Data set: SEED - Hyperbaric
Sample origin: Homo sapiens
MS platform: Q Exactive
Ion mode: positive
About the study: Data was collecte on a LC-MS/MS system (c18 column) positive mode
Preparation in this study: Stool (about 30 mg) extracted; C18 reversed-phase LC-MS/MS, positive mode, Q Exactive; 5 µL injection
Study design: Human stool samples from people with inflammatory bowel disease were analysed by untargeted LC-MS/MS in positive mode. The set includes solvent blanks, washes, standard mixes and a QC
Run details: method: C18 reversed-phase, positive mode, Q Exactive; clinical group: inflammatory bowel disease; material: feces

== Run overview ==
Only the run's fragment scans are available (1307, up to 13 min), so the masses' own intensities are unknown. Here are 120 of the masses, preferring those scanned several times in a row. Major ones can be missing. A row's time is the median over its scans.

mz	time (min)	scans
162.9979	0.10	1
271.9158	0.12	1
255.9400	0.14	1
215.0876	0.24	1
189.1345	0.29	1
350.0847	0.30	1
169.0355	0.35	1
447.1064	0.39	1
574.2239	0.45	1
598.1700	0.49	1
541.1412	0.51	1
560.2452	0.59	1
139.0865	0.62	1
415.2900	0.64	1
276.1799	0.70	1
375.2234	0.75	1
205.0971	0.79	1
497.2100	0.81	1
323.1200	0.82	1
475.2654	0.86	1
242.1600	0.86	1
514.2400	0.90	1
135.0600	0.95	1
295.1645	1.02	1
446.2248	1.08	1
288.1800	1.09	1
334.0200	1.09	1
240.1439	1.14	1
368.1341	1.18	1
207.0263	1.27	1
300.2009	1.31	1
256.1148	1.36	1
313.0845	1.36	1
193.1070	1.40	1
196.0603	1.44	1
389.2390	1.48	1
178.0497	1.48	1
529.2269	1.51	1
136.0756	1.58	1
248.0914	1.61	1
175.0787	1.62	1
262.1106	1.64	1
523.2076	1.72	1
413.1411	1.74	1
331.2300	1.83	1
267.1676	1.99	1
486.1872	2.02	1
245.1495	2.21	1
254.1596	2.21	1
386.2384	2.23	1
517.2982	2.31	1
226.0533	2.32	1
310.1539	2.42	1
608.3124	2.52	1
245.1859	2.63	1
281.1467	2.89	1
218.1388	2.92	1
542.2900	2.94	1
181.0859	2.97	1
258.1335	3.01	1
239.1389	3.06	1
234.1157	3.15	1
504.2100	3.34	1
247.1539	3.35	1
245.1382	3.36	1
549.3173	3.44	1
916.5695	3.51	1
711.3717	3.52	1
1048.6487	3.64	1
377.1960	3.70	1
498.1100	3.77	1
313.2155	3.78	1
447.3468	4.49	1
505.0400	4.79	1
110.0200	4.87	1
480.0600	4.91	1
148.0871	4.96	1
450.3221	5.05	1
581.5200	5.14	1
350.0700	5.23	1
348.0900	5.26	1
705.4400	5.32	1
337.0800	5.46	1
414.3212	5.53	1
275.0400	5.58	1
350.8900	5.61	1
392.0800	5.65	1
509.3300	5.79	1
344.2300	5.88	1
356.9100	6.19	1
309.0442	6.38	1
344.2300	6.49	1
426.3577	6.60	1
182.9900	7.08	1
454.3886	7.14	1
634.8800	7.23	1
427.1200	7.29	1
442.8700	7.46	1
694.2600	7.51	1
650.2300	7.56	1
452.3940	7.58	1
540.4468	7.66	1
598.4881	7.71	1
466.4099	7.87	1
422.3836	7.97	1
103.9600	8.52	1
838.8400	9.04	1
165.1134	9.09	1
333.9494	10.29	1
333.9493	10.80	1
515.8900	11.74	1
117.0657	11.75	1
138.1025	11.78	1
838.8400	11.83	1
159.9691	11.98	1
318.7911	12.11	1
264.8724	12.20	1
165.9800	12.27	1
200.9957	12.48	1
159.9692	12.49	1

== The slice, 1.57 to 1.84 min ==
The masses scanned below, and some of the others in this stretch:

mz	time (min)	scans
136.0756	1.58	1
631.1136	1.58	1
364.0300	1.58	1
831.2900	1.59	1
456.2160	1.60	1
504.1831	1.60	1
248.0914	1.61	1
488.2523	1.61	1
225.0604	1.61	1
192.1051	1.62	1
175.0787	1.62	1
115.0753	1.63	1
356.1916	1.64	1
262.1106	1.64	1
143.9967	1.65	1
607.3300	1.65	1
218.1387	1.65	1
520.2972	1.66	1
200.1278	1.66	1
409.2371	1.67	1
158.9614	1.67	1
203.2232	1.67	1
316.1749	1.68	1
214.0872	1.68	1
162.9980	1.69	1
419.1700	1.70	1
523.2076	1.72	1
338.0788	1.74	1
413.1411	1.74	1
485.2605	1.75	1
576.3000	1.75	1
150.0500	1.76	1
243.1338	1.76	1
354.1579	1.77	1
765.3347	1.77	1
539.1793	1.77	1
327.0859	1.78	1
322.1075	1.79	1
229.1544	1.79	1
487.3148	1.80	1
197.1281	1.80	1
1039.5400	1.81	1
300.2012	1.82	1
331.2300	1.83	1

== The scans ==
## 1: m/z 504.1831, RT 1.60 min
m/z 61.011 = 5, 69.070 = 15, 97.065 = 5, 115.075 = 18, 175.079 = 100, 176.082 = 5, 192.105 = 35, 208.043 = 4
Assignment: Small ions: 115.075 C6H11O2+, 97.065 C6H9O+, 69.070 C5H9+. Candidate ion formulas, none certain: C29H30NO5S+, score 0.24.

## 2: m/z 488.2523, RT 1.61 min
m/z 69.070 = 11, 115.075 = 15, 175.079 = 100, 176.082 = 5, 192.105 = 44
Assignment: Small ions: 115.075 C6H11O2+, 69.070 C5H9+.

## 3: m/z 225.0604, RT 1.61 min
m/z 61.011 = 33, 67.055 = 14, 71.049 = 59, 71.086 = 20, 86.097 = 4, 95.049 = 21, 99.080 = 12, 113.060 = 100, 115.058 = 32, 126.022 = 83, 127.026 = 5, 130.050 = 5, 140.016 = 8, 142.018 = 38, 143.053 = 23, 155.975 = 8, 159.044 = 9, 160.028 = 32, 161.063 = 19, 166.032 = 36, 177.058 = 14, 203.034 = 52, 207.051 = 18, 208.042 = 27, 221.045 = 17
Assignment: Precursor loses H2O to 207.051, CH4S to 177.058.

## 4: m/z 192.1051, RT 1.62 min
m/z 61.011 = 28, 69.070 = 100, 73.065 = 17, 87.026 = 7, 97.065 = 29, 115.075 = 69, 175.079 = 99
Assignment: The ion is C8H18NO2S+. Confidence 1.00.
Peak assignments:
61.011 C2H5S+
69.070 C5H9+
73.065 C4H9O+
87.026 C4H7S+
97.065 C6H9O+
115.075 C6H11O2+ (C2H7NS lost)
175.079 C8H15O2S+ (NH3 lost)

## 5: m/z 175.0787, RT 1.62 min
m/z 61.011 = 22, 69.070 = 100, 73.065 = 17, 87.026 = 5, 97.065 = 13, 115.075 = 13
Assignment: The ion is C8H15O2S+. Confidence 0.94.
Peak assignments:
61.011 C2H5S+
69.070 C5H9+
73.065 C4H9O+
87.026 C4H7S+ (C4H8O2 lost)
97.065 C6H9O+ (C2H6OS lost)
115.075 C6H11O2+ (C2H4S lost)

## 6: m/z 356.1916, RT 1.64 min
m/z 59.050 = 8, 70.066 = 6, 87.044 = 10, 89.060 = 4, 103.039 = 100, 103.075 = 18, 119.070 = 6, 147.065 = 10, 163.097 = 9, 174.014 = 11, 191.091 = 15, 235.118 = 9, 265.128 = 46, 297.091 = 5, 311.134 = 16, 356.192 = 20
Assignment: [M+NH4]+ of C14H26O9; best candidate, uncertain: CCOC(=O)COCCOCCOCCOCCOCC(=O)O. Confidence 0.69. Likely class: Carboxylic acids and derivatives.
Peak assignments:
59.050 C3H7O+
87.044 C4H7O2+
89.060 C4H9O2+
103.039 C4H7O3+
103.075 C5H11O2+
119.070 C5H11O3+
147.065 C6H11O4+
163.097 C7H15O4+
191.091 C8H15O5+
235.118 C10H19O6+
265.128 C11H21O7+ (C3H9NO2 lost)
311.134 C12H23O9+ (C2H7N lost)
356.192 precursor
Candidates for C14H26O9 [M+NH4]+, with the chance of each:
CCOC(=O)COCCOCCOCCOCCOCC(=O)O 69%
something else 31%

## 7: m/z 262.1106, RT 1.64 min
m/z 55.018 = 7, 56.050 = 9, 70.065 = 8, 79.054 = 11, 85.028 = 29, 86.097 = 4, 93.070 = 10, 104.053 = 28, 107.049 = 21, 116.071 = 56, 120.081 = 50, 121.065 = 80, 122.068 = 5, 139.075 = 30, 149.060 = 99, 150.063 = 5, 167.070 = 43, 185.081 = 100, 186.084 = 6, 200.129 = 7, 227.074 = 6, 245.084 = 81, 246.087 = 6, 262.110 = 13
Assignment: Ion formula probably C11H20NO4S+. Confidence 0.81.
Peak assignments:
55.018 C3H3O+
56.050 C3H6N+
70.065 C4H8N+
79.054 C6H7+
85.028 C4H5O2+
86.097 C5H12N+
93.070 C7H9+
104.053 C4H10NS+
107.049 C7H7O+
116.071 C5H10NO2+
120.081 C8H10N+
121.065 C8H9O+
139.075 C8H11O2+
149.060 C9H9O2+
167.070 C9H11O3+
185.081 C9H13O4+ (C2H7NS lost)
200.129 C10H18NO3+ (CH2OS lost)
227.074 C11H15O3S+ (H2O + NH3 lost)
245.084 C11H17O4S+ (NH3 lost)
262.110 precursor

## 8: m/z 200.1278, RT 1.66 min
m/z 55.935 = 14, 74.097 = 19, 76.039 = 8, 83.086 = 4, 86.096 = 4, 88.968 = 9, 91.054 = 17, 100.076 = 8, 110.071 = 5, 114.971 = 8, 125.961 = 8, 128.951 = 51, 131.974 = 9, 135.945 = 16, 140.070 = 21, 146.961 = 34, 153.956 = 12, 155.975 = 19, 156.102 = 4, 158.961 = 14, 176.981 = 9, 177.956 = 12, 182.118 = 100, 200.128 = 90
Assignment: The ion is C10H18NO3+.

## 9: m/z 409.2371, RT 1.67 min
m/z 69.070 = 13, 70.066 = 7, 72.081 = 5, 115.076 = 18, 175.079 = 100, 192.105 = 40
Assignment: Small ions: 115.076 C6H11O2+, 70.066 C4H8N+, 69.070 C5H9+.

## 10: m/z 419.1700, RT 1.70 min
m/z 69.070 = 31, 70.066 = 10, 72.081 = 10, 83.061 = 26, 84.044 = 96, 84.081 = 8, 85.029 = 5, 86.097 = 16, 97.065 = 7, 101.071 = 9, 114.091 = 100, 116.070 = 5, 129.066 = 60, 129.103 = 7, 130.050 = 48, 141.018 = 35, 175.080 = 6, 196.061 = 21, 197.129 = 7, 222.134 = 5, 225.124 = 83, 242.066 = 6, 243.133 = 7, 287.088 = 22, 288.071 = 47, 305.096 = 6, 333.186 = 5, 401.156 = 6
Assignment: Small ions: 141.018 C6H5O4+, 130.050 C5H8NO3+, 129.103 C6H13N2O+, 129.066 C5H9N2O2+, 114.091 C6H12NO+, 101.071 C4H9N2O+, 86.097 C5H12N+, 85.029 C4H5O2+, 84.081 C5H10N+, 84.044 C4H6NO+, 83.061 C4H7N2+, 72.081 C4H10N+, 70.066 C4H8N+, 69.070 C5H9+. Possible markers: 86.097 (leucine or isoleucine immonium), 84.044 (glutamate or glutamine fragment).

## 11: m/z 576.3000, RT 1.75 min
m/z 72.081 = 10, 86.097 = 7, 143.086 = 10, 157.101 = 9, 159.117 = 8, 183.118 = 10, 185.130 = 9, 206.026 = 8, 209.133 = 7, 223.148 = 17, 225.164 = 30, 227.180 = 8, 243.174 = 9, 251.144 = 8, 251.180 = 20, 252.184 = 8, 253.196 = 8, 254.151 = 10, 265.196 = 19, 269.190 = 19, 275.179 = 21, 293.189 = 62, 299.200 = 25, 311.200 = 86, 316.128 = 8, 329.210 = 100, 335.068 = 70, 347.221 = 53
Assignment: Small ions: 159.117 C12H15+, 157.101 C12H13+, 143.086 C11H11+, 86.097 C5H12N+, 72.081 C4H10N+.

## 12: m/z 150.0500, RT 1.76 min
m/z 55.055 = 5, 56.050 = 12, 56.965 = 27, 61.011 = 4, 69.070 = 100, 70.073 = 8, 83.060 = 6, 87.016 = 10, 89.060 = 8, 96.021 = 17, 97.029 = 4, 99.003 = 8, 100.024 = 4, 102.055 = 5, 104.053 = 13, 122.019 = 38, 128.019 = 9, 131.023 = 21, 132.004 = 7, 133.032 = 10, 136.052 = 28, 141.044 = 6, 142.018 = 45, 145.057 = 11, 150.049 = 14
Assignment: Precursor loses C2H4 to 122.019. Small ions: 83.060 C4H7N2+.

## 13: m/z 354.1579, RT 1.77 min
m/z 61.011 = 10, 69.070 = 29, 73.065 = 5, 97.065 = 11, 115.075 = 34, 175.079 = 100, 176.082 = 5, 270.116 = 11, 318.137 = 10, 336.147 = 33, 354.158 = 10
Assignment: Likely formula C14H27NO7S ([M+H]+, ion C14H28NO7S+). Confidence 0.73.
Peak assignments:
61.011 C2H5S+
69.070 C5H9+
73.065 C4H9O+
97.065 C6H9O+
115.075 C6H11O2+
175.079 C8H15O2S+
270.116 C13H20NO3S+
318.137 C14H24NO5S+ (2 H2O lost)
336.147 C14H26NO6S+ (H2O lost)
354.158 precursor

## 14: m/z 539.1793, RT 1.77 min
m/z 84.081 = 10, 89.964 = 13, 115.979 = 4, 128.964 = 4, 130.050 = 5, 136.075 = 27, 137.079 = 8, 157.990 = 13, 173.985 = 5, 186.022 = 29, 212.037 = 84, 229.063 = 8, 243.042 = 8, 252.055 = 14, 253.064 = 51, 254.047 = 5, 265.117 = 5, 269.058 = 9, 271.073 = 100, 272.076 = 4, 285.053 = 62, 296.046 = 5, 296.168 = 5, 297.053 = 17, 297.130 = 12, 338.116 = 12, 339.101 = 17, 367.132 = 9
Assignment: Small ions: 130.050 C5H8NO3+, 84.081 C5H10N+.

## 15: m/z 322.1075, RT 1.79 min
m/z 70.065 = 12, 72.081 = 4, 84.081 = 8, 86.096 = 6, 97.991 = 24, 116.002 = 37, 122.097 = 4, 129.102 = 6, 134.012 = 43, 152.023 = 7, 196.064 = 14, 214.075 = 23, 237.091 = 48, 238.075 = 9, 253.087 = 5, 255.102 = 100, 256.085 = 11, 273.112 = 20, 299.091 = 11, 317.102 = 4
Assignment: Small ions: 129.102 C6H13N2O+, 86.096 C5H12N+, 84.081 C5H10N+, 70.065 C4H8N+.

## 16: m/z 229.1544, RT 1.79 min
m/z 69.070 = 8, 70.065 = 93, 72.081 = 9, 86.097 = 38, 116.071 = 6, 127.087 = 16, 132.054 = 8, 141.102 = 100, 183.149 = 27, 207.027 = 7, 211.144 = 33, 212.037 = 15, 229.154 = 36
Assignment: Likely formula C11H20N2O3 ([M+H]+, ion C11H21N2O3+). Confidence 0.96.
Peak assignments:
69.070 C5H9+
70.065 C4H8N+
72.081 C4H10N+
86.097 C5H12N+
116.071 C5H10NO2+
127.087 C6H11N2O+
141.102 C7H13N2O+ (C4H8O2 lost)
183.149 C10H19N2O+ (CH2O2 lost)
211.144 C11H19N2O2+ (H2O lost)
229.154 precursor

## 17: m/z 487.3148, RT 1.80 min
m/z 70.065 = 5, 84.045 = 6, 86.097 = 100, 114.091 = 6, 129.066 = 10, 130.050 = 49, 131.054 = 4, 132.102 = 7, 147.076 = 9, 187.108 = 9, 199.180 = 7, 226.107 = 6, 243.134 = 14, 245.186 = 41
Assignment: Small ions: 147.076 C5H11N2O3+, 132.102 C6H14NO2+, 130.050 C5H8NO3+, 129.066 C5H9N2O2+, 114.091 C6H12NO+, 86.097 C5H12N+, 84.045 C4H6NO+. Possible markers: 86.097 (leucine or isoleucine immonium). Candidate ion formulas, none certain: C28H43N2O5+, score 0.09.

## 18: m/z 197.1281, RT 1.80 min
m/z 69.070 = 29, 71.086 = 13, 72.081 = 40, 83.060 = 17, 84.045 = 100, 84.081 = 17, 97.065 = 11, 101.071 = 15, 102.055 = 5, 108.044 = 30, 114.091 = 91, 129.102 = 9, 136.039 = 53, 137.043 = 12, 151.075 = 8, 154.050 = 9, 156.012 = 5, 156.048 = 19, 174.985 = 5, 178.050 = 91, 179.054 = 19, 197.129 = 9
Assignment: The ion is C10H17N2O2+. Confidence 0.92.
Peak assignments:
69.070 C5H9+
71.086 C5H11+
72.081 C4H10N+
83.060 C4H7N2+
84.045 C4H6NO+
84.081 C5H10N+
97.065 C6H9O+
101.071 C4H9N2O+ (C6H8O lost)
102.055 C4H8NO2+ (C6H9N lost)
108.044 C6H6NO+ (C4H11NO lost)
114.091 C6H12NO+ (C4H5NO lost)
129.102 C6H13N2O+ (C4H4O lost)
151.075 C9H11O2+ (CH6N2 lost)
197.129 precursor
Candidates for C10H16N2O2 [M+H]+, with the chance of each:
Fasoracetam, O=C1CCC(C(=O)N2CCCCC2)N1 10%
something else 90%

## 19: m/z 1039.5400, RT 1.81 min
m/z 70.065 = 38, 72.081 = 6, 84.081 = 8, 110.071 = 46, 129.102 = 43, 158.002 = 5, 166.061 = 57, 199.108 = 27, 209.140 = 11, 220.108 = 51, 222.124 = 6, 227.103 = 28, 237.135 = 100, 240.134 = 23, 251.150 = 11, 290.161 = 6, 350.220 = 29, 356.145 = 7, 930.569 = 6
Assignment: Small ions: 129.102 C6H13N2O+, 110.071 C5H8N3+, 84.081 C5H10N+, 72.081 C4H10N+, 70.065 C4H8N+. Possible markers: 110.071 (histidine immonium), 70.065 (proline immonium).

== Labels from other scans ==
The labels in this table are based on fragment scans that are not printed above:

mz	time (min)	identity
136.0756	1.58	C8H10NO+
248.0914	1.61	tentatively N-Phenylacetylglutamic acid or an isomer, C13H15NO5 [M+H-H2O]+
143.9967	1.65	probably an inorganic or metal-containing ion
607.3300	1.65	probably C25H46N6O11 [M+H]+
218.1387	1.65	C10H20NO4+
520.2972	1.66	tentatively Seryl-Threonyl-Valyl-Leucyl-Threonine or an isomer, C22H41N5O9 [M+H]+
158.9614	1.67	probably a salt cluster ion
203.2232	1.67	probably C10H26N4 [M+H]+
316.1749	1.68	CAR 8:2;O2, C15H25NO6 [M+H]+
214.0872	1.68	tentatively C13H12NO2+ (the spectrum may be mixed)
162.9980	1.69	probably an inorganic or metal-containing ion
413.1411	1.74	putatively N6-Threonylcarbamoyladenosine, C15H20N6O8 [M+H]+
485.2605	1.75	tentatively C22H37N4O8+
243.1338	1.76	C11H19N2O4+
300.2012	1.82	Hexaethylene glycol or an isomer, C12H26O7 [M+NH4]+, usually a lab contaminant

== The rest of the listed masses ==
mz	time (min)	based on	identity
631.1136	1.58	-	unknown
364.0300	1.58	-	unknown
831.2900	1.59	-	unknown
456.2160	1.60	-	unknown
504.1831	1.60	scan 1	unknown
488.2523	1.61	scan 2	unknown
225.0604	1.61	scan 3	unknown
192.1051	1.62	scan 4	C8H18NO2S+
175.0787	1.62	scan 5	C8H15O2S+
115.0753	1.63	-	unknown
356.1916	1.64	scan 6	tentatively CCOC(=O)COCCOCCOCCOCCOCC(=O)O, C14H26O9 [M+NH4]+, usually a lab contaminant
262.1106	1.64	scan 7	tentatively C11H20NO4S+
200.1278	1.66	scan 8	probably C10H18NO3+
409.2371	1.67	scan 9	unknown
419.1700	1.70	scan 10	unknown
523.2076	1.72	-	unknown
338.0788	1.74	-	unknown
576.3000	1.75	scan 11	unknown
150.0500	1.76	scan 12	unknown
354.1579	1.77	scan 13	probably C14H27NO7S [M+H]+
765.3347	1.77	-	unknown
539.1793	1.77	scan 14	unknown
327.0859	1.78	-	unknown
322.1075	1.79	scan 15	unknown
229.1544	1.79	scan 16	probably C11H20N2O3 [M+H]+
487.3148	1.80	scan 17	unknown
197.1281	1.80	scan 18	C10H17N2O2+
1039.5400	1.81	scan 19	unknown
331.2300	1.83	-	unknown